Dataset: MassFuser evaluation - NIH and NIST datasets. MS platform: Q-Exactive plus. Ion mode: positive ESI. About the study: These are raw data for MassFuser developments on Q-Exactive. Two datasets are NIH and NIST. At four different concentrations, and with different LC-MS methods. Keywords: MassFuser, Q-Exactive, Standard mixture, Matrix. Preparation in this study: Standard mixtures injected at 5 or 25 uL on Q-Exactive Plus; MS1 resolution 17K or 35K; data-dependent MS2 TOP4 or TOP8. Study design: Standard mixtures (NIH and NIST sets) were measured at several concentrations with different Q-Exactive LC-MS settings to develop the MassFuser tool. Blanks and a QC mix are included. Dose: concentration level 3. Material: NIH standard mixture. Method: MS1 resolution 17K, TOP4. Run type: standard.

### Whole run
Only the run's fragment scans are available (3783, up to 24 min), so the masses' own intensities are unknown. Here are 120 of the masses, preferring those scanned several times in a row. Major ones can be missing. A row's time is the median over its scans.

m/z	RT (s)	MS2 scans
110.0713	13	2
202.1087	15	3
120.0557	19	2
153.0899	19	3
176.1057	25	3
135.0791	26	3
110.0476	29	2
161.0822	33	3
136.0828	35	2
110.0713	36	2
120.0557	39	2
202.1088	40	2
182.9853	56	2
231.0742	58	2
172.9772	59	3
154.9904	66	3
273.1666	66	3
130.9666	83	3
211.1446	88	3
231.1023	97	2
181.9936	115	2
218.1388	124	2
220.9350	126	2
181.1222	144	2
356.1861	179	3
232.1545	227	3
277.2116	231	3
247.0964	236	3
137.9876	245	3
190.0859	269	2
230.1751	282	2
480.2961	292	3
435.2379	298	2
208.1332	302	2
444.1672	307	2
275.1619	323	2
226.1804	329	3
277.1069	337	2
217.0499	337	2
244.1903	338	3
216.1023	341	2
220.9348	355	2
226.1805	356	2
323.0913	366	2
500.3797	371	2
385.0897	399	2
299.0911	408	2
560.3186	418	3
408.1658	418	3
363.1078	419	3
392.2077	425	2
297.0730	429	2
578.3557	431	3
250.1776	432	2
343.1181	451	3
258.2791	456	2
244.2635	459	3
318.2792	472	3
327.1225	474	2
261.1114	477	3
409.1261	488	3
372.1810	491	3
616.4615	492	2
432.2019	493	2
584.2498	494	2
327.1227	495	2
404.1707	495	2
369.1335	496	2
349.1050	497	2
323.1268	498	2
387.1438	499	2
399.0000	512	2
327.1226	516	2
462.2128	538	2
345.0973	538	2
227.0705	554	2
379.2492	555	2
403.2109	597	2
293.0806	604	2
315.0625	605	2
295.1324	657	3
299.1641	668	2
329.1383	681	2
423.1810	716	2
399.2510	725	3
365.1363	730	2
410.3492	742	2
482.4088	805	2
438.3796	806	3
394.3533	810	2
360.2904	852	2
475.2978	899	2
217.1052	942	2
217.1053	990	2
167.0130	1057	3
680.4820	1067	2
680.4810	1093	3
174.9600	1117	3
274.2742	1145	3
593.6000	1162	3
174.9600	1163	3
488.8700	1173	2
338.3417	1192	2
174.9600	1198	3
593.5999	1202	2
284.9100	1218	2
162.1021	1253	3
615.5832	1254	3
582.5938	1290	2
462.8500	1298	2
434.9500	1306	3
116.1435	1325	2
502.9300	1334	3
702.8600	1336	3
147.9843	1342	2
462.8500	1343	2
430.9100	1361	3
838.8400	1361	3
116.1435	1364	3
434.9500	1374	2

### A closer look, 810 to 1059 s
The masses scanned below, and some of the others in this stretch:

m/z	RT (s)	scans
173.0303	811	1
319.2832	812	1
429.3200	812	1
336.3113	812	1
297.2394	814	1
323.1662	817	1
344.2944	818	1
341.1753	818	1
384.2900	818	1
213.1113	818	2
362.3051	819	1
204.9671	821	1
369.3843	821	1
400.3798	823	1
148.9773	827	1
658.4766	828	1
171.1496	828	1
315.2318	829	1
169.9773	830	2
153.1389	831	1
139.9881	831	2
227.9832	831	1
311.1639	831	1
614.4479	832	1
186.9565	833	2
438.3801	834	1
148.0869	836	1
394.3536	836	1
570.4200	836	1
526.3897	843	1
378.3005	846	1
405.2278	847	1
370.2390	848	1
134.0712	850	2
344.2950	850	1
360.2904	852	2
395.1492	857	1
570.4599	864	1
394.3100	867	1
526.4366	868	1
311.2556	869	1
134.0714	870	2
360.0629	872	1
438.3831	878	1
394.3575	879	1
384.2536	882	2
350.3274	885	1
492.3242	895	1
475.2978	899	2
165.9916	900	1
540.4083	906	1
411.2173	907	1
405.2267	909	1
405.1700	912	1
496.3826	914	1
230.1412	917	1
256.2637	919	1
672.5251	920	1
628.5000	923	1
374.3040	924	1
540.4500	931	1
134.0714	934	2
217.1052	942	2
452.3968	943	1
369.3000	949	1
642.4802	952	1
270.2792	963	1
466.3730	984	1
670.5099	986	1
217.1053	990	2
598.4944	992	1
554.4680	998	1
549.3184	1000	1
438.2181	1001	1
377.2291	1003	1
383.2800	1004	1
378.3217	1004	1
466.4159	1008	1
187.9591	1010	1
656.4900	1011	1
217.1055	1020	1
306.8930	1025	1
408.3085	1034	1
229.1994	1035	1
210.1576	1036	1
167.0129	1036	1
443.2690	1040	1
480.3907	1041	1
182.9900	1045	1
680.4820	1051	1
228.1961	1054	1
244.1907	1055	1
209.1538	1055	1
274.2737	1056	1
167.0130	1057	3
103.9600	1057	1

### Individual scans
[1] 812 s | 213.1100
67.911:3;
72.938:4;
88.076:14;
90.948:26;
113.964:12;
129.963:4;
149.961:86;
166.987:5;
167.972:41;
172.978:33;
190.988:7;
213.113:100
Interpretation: Likely inorganic or metal-containing ion. Estimated probability 0.80.

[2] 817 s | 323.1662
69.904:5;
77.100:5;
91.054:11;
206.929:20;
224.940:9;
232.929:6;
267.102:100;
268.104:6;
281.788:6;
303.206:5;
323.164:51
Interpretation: Ion formula probably C21H23O3+. Another ion of the same compound would help confirm this. Estimated probability 0.60.
Peaks:
- 91.054 = C7H7+
- 267.102 = C17H15O3+ (loss of C4H8)
- 323.164 = precursor

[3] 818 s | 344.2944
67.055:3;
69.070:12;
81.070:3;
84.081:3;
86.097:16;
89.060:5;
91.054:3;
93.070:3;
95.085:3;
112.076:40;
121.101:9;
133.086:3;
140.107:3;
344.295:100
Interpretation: Likely the lipid FA 18:4 amide of piperidine (C23H37NO, [M+H]+). Estimated probability 0.73.
Peaks:
- 67.055 = C5H7+
- 69.070 = C5H9+
- 81.070 = C6H9+
- 84.081 = C5H10N+
- 86.097 = C5H12N+
- 91.054 = C7H7+
- 93.070 = C7H9+
- 95.085 = C7H11+
- 112.076 = C6H10NO+
- 121.101 = C9H13+
- 140.107 = C8H14NO+
- 344.295 = precursor

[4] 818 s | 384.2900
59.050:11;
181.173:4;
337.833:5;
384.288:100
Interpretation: A weak lead: FA 18:3;O amide of piperidine, C23H39NO2, [M+Na]+. Another ion of the same compound would help confirm this. Estimated probability 0.52.
Peaks:
- 59.050 = C3H7O+
- 384.288 = precursor

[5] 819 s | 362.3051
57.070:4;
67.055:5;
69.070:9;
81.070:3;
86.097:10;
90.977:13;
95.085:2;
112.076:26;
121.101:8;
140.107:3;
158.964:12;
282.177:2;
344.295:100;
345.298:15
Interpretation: The ion is C23H40NO2+. Estimated probability 1.00.
Peaks:
- 57.070 = C4H9+
- 67.055 = C5H7+
- 69.070 = C5H9+
- 86.097 = C5H12N+
- 112.076 = C6H10NO+
- 121.101 = C9H13+
- 344.295 = C23H38NO+ (loss of H2O)

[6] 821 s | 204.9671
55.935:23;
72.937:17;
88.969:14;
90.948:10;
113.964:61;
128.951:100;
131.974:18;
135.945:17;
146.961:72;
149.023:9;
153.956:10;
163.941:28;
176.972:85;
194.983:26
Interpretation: Likely inorganic or metal-containing ion. Estimated probability 0.80.

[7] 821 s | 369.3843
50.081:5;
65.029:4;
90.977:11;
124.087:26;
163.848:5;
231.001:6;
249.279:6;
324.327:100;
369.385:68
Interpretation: Tentative formulas, best first: C23H49N2O+, score 0.16. Mass differences fit C2H7N to 324.327.

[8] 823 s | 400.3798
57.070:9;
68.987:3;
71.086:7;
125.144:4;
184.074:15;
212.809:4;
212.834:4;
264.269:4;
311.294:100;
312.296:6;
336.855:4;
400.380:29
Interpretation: The ion is C24H50NO3+. A better scan would help confirm this. Estimated probability 0.96.
Structure candidates for C24H50NO3 [M]+, most likely first:
- 2-hydroxyethyl-dimethyl-(2-octadecanoyloxyethyl)azanium, CCCCCCCCCCCCCCCCCC(=O)OCC[N+](C)(C)CCO: 0.38
- other: 0.62
Peaks:
- 57.070 = C4H9+
- 71.086 = C5H11+
- 311.294 = C20H39O2+ (loss of C4H11NO)
- 400.380 = precursor

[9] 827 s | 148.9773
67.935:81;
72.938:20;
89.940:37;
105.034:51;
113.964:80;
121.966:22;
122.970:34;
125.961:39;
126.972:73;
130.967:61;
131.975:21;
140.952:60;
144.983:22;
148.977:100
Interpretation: Likely inorganic or metal-containing ion. Estimated probability 0.80.

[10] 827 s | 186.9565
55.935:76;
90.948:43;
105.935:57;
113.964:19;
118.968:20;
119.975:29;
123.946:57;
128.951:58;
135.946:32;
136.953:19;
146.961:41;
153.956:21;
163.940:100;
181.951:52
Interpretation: Likely inorganic or metal-containing ion. Estimated probability 0.80.

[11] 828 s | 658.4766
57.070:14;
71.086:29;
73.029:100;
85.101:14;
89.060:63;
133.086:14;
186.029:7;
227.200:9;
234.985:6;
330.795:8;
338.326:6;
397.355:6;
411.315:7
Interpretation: Ion formula probably C32H68NO12+. Estimated probability 0.67.
Peaks:
- 57.070 = C4H9+
- 71.086 = C5H11+
- 73.029 = C3H5O2+
- 85.101 = C6H13+
- 89.060 = C4H9O2+
- 133.086 = C6H13O3+
- 227.200 = C14H27O2+

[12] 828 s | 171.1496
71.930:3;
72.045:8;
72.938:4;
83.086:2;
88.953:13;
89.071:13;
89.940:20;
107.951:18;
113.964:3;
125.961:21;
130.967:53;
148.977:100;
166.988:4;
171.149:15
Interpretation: Ion formula probably C9H19N2O+. Much of the strong signal is not assigned to this ion.

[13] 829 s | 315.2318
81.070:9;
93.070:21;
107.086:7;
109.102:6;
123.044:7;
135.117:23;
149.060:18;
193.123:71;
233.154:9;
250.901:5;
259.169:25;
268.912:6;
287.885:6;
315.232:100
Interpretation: Ion C21H31O2+, likely [M+H]+ of C21H30O2; structure open. Estimated probability 0.95. Likely class: Prenol lipids.
Peaks:
- 81.070 = C6H9+
- 93.070 = C7H9+
- 107.086 = C8H11+
- 109.102 = C8H13+
- 123.044 = C7H7O2+
- 135.117 = C10H15+
- 149.060 = C9H9O2+
- 193.123 = C12H17O2+
- 233.154 = C15H21O2+ (loss of C6H10)
- 259.169 = C17H23O2+ (loss of C4H8)
- 315.232 = precursor

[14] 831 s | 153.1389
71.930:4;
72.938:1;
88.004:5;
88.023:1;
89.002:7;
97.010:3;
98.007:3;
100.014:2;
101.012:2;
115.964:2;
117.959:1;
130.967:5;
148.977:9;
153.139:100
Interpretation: Ion formula probably C9H17N2+. Another ion of the same compound would help confirm this.

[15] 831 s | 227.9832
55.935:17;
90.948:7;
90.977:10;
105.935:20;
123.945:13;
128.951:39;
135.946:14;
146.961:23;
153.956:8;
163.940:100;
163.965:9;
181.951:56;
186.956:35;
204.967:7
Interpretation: Likely inorganic or metal-containing ion. Estimated probability 0.80.

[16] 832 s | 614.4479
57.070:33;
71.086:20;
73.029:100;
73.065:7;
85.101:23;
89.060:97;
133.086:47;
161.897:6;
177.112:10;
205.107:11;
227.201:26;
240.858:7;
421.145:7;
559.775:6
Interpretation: Ion formula probably C30H64NO11+. The call may need more than this one scan. Estimated probability 0.72.
Peaks:
- 57.070 = C4H9+
- 71.086 = C5H11+
- 73.029 = C3H5O2+
- 73.065 = C4H9O+
- 85.101 = C6H13+
- 89.060 = C4H9O2+
- 133.086 = C6H13O3+
- 177.112 = C8H17O4+
- 205.107 = C9H17O5+
- 227.201 = C14H27O2+

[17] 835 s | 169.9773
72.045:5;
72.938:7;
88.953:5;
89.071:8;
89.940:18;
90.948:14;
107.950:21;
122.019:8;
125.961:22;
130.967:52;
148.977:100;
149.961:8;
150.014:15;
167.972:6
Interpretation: Likely inorganic or metal-containing ion. Estimated probability 0.80.

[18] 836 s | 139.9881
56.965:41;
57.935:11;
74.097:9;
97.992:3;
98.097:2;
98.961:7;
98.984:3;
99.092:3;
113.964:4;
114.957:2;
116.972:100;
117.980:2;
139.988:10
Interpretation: Likely inorganic or metal-containing ion. Estimated probability 0.80.

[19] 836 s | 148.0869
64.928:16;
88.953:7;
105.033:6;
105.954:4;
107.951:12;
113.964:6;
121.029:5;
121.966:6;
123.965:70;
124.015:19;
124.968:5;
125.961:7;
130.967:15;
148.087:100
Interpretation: Ion formula probably C8H10N3+. The call may need more than this one scan.

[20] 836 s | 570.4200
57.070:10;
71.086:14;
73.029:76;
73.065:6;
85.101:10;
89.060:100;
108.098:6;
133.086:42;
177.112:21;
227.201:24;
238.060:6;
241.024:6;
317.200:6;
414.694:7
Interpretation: Ion C28H60NO10+, likely [M+NH4]+ of C28H56O10; structure open. Estimated probability 0.88.
Structure candidates for C28H56O10 [M+NH4]+, most likely first:
- CCCCCCCCCCCC(=O)OCCOCCOCCOCCOCCOCCOCCOCCO: 0.25
- other: 0.75
Peaks:
- 57.070 = C4H9+
- 71.086 = C5H11+
- 73.029 = C3H5O2+
- 73.065 = C4H9O+
- 85.101 = C6H13+
- 89.060 = C4H9O2+
- 133.086 = C6H13O3+
- 177.112 = C8H17O4+
- 227.201 = C14H27O2+

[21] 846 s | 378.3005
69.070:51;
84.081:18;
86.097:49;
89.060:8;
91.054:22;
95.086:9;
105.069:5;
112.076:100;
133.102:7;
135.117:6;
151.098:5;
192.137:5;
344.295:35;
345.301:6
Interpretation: The ion is C23H40NO3+. Estimated probability 0.99.
Peaks:
- 69.070 = C5H9+
- 84.081 = C5H10N+
- 86.097 = C5H12N+
- 91.054 = C7H7+
- 95.086 = C7H11+
- 105.069 = C8H9+
- 112.076 = C6H10NO+
- 133.102 = C10H13+
- 135.117 = C10H15+

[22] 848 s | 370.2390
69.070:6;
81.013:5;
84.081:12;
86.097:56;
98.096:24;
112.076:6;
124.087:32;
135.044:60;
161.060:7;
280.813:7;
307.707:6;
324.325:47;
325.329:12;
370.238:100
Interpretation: Ion C23H32NO3+, likely [M+H]+ of C23H31NO3; structure open. Estimated probability 0.91. Likely class: Benzodioxoles.
Structure candidates for C23H31NO3 [M+H]+, most likely first:
- O=C(C=CCCCCCCC=Cc1ccc2c(c1)OCO2)N1CCCCC1: 0.47
- other: 0.53
Peaks:
- 69.070 = C5H9+
- 84.081 = C5H10N+
- 86.097 = C5H12N+
- 98.096 = C6H12N+
- 112.076 = C6H10NO+
- 135.044 = C8H7O2+
- 161.060 = C10H9O2+
- 370.238 = precursor

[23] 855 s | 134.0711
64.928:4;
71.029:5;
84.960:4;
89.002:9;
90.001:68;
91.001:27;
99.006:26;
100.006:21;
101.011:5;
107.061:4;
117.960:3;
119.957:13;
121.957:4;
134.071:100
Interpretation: Ion formula probably C7H8N3+. The call may need more than this one scan. Much of the strong signal is not assigned to this ion.

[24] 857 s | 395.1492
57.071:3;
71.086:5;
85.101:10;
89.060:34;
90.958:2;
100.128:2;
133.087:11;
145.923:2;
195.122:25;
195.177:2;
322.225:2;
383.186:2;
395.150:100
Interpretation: Level 4: C23H23O6+.
Peaks:
- 57.071 = C4H9+
- 71.086 = C5H11+
- 85.101 = C6H13+
- 395.150 = precursor

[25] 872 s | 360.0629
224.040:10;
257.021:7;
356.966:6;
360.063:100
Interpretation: Ion formula probably C20H14N3S2+. Estimated probability 0.51.
Structure candidates for C20H13N3S2 [M+H]+, most likely first:
- c1ccc(-c2nnc3c(-c4ccsc4)cc(-c4ccsc4)cn23)cc1: 0.22
- other: 0.78
Peaks:
- 224.040 = C13H8N2S+•
- 257.021 = C13H9N2S2+
- 360.063 = precursor

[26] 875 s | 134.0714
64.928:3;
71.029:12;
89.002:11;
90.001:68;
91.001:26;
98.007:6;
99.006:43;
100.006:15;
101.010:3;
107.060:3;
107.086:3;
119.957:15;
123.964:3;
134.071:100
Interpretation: Ion formula probably C7H8N3+. The call may need more than this one scan. Much of the strong signal is not assigned to this ion.

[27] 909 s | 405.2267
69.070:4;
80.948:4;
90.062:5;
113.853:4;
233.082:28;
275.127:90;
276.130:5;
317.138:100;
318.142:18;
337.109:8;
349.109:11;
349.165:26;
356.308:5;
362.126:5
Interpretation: Ion C23H33O6+, likely [M+H]+ of C23H32O6; structure open. Estimated probability 0.98. Likely class: Benzopyrans.
Structure candidates for C23H32O6 [M+H]+, most likely first:
- CCCC(CC(=O)OC)c1c(O)c(CC=C(C)C)c(O)c2c1OC(C)C(C)C2=O: 0.16
- CCCC(CC(=O)OC)c1c2c(c(O)c3c1OC(C)C(C)C3=O)CCC(C)(C)O2: 0.08
- other: 0.76
Peaks:
- 69.070 = C5H9+
- 233.082 = C13H13O4+
- 275.127 = C16H19O4+
- 317.138 = C18H21O5+ (loss of C5H12O)
- 349.165 = C19H25O6+ (loss of C4H8)

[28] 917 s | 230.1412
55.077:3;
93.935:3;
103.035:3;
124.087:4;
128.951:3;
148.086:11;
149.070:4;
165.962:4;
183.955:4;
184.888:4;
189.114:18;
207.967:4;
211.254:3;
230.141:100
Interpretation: Ion formula probably C12H16N5+. The call may need more than this one scan. Estimated probability 0.83.
Peaks:
- 124.087 = C6H10N3+
- 148.086 = C8H10N3+ (loss of C4H6N2)
- 149.070 = C6H7N5+•
- 189.114 = C10H13N4+ (loss of C2H3N)
- 230.141 = precursor

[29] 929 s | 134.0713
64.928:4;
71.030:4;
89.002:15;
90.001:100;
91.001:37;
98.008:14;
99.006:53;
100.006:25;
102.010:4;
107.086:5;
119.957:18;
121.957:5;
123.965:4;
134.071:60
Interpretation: Ion formula probably C7H8N3+. The call may need more than this one scan. Much of the strong signal is not assigned to this ion.

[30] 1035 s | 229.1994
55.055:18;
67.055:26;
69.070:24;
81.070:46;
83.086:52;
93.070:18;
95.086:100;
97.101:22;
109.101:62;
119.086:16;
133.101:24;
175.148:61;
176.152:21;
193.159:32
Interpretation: No annotation.

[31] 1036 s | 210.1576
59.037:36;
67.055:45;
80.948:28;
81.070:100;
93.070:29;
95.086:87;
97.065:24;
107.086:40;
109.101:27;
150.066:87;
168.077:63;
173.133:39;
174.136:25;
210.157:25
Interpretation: Ion formula probably C13H21O2+. The selected precursor is its M+1 isotope peak. Estimated probability 0.86.

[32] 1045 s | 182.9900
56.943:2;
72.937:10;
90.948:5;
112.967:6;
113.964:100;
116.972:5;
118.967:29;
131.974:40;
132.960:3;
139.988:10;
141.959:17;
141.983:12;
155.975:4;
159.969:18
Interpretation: Likely inorganic or metal-containing ion. Estimated probability 0.80.

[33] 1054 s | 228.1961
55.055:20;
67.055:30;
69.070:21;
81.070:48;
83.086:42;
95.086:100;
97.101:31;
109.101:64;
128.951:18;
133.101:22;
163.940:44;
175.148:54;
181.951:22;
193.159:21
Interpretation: The ion is C13H26NO2+. Estimated probability 1.00.
Peaks:
- 55.055 = C4H7+
- 67.055 = C5H7+
- 69.070 = C5H9+
- 81.070 = C6H9+
- 83.086 = C6H11+
- 95.086 = C7H11+
- 97.101 = C7H13+
- 109.101 = C8H13+
- 133.101 = C10H13+
- 175.148 = C13H19+ (loss of 2 H2O + NH3)
- 193.159 = C13H21O+ (loss of H2O + NH3)

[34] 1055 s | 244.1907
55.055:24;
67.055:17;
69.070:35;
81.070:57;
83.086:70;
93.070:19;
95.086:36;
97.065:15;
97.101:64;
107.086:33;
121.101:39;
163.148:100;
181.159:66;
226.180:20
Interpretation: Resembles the [M+H]+ spectrum of Brassylic acid (O=C(O)CCCCCCCCCCCC(=O)O, m/z 245.1747); the precursor differs by +HN -O. Likely C13H25NO3, observed as [M+H]+. Suggests O replaced by NH (such as acid to amide). The link is tentative.
Peaks:
- 55.055 = C4H7+
- 67.055 = C5H7+
- 69.070 = C5H9+
- 81.070 = C6H9+
- 83.086 = C6H11+
- 93.070 = C7H9+
- 95.086 = C7H11+
- 97.065 = C6H9O+
- 97.101 = C7H13+
- 107.086 = C8H11+
- 121.101 = C9H13+
- 163.148 = C12H19+
- 181.159 = C12H21O+ (loss of CH5NO2)
- 226.180 = C13H24NO2+ (loss of H2O)

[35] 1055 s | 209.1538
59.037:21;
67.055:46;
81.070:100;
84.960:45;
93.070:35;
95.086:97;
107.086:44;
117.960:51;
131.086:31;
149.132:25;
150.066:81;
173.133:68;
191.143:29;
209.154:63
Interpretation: The ion is C13H21O2+. Estimated probability 1.00.
Peaks:
- 67.055 = C5H7+
- 81.070 = C6H9+
- 93.070 = C7H9+
- 95.086 = C7H11+
- 107.086 = C8H11+
- 131.086 = C10H11+
- 149.132 = C11H17+ (loss of C2H4O2)
- 173.133 = C13H17+ (loss of 2 H2O)
- 191.143 = C13H19O+ (loss of H2O)
- 209.154 = precursor

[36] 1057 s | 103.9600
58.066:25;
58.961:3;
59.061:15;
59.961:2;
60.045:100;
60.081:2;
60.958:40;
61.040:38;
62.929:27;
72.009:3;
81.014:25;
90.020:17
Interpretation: Unknown.

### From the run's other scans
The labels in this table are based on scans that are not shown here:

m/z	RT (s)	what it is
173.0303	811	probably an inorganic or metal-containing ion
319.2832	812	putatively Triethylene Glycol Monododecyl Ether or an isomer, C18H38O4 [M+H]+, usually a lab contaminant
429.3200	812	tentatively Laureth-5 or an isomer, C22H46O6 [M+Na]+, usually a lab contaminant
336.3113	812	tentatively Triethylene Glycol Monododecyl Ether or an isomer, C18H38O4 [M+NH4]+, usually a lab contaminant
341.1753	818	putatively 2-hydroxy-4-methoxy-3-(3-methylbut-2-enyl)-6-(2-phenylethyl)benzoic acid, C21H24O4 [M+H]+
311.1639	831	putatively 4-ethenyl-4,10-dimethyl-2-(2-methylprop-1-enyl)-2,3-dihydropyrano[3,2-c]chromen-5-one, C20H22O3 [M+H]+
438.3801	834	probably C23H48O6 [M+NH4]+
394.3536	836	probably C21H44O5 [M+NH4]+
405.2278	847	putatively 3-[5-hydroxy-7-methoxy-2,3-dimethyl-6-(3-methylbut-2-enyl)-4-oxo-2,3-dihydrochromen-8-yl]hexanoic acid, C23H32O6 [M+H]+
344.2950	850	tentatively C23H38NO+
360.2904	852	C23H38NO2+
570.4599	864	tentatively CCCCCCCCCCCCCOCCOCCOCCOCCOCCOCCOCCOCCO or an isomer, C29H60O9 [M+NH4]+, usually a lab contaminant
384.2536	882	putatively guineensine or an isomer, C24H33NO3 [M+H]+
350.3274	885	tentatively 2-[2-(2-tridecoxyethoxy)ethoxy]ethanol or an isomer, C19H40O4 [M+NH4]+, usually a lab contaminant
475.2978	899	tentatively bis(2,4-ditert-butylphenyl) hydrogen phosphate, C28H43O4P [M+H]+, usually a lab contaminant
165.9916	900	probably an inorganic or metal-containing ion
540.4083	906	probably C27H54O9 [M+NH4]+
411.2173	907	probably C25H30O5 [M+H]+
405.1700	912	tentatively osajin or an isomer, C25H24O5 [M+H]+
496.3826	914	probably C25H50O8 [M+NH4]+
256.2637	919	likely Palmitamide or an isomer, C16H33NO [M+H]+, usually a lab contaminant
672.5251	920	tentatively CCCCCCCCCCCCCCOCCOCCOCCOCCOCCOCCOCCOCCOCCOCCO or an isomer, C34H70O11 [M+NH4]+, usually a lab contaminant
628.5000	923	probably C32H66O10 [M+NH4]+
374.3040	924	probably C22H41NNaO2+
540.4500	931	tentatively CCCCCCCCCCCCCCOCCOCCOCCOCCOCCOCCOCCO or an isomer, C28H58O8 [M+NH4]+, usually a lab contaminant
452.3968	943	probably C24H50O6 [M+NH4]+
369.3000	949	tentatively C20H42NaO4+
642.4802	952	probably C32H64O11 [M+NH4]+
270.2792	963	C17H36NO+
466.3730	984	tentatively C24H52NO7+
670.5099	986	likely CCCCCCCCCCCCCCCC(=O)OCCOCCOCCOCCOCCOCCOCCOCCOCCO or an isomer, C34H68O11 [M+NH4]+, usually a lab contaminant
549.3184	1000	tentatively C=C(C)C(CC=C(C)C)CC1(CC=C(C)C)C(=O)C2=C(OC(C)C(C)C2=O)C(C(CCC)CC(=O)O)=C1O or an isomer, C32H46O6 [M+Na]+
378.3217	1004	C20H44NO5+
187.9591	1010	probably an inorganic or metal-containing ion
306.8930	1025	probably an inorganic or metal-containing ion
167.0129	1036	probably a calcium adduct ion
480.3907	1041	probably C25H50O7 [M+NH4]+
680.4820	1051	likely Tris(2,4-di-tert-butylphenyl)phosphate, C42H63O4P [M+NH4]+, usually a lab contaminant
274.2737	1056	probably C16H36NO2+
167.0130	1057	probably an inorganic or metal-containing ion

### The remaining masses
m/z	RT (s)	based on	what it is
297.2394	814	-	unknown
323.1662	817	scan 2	tentatively C21H23O3+
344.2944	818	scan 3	likely FA 18:4 amide of piperidine, C23H37NO [M+H]+
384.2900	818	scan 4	tentatively FA 18:3;O amide of piperidine, C23H39NO2 [M+Na]+
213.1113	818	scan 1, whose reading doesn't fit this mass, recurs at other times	unknown (perhaps background, or a peak's tail)
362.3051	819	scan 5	C23H40NO2+
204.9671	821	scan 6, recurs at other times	probably an inorganic or metal-containing ion (perhaps background, or a peak's tail)
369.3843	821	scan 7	unknown
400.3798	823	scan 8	probably C24H50NO3+
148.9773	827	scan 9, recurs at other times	probably an inorganic or metal-containing ion (perhaps background, or a peak's tail)
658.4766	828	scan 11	tentatively C32H68NO12+
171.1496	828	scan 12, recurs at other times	tentatively C9H19N2O+ (the spectrum may be mixed) (perhaps background, or a peak's tail)
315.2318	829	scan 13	probably C21H30O2 [M+H]+
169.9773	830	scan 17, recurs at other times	probably an inorganic or metal-containing ion (perhaps background, or a peak's tail)
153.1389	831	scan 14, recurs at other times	tentatively C9H17N2+ (perhaps background, or a peak's tail)
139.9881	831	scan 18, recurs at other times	probably an inorganic or metal-containing ion (perhaps background, or a peak's tail)
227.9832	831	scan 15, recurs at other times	probably an inorganic or metal-containing ion (perhaps background, or a peak's tail)
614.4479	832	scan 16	tentatively C30H64NO11+
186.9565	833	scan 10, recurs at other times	probably an inorganic or metal-containing ion (perhaps background, or a peak's tail)
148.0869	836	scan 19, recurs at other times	tentatively C8H10N3+ (perhaps background, or a peak's tail)
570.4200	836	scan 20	probably C28H56O10 [M+NH4]+
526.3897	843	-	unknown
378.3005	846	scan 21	C23H40NO3+
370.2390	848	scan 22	probably C23H31NO3 [M+H]+
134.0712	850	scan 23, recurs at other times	tentatively C7H8N3+ (the spectrum may be mixed) (perhaps background, or a peak's tail)
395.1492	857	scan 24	C23H23O6+
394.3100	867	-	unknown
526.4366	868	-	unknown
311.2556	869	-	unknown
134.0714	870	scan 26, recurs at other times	tentatively C7H8N3+ (the spectrum may be mixed) (perhaps background, or a peak's tail)
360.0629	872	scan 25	tentatively C20H14N3S2+
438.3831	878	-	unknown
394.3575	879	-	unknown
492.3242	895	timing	probably [M+NH4]+ of the molecule that gives 475.2978 (C28H43O4P), usually a lab contaminant
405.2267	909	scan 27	probably C23H32O6 [M+H]+
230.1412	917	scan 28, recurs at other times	tentatively C12H16N5+ (perhaps background, or a peak's tail)
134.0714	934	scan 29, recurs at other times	tentatively C7H8N3+ (the spectrum may be mixed) (perhaps background, or a peak's tail)
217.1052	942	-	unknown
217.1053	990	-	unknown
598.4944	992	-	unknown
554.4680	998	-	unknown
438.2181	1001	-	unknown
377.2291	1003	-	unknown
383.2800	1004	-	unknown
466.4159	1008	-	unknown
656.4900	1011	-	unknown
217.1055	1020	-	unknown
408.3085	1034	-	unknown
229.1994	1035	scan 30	unknown
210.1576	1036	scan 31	perhaps an isotope peak of C13H21O2+
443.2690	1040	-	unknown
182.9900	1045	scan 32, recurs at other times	probably an inorganic or metal-containing ion (perhaps background, or a peak's tail)
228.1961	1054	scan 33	C13H26NO2+
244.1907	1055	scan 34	probably C13H25NO3 [M+H]+
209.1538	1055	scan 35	C13H21O2+
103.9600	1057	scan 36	unknown

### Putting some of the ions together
- At 899 s, 2 masses probably come from one molecule, tentatively bis(2,4-ditert-butylphenyl) hydrogen phosphate (C28H43O4P), usually a lab contaminant: 475.2978 [M+H]+ and 492.3242 [M+NH4]+.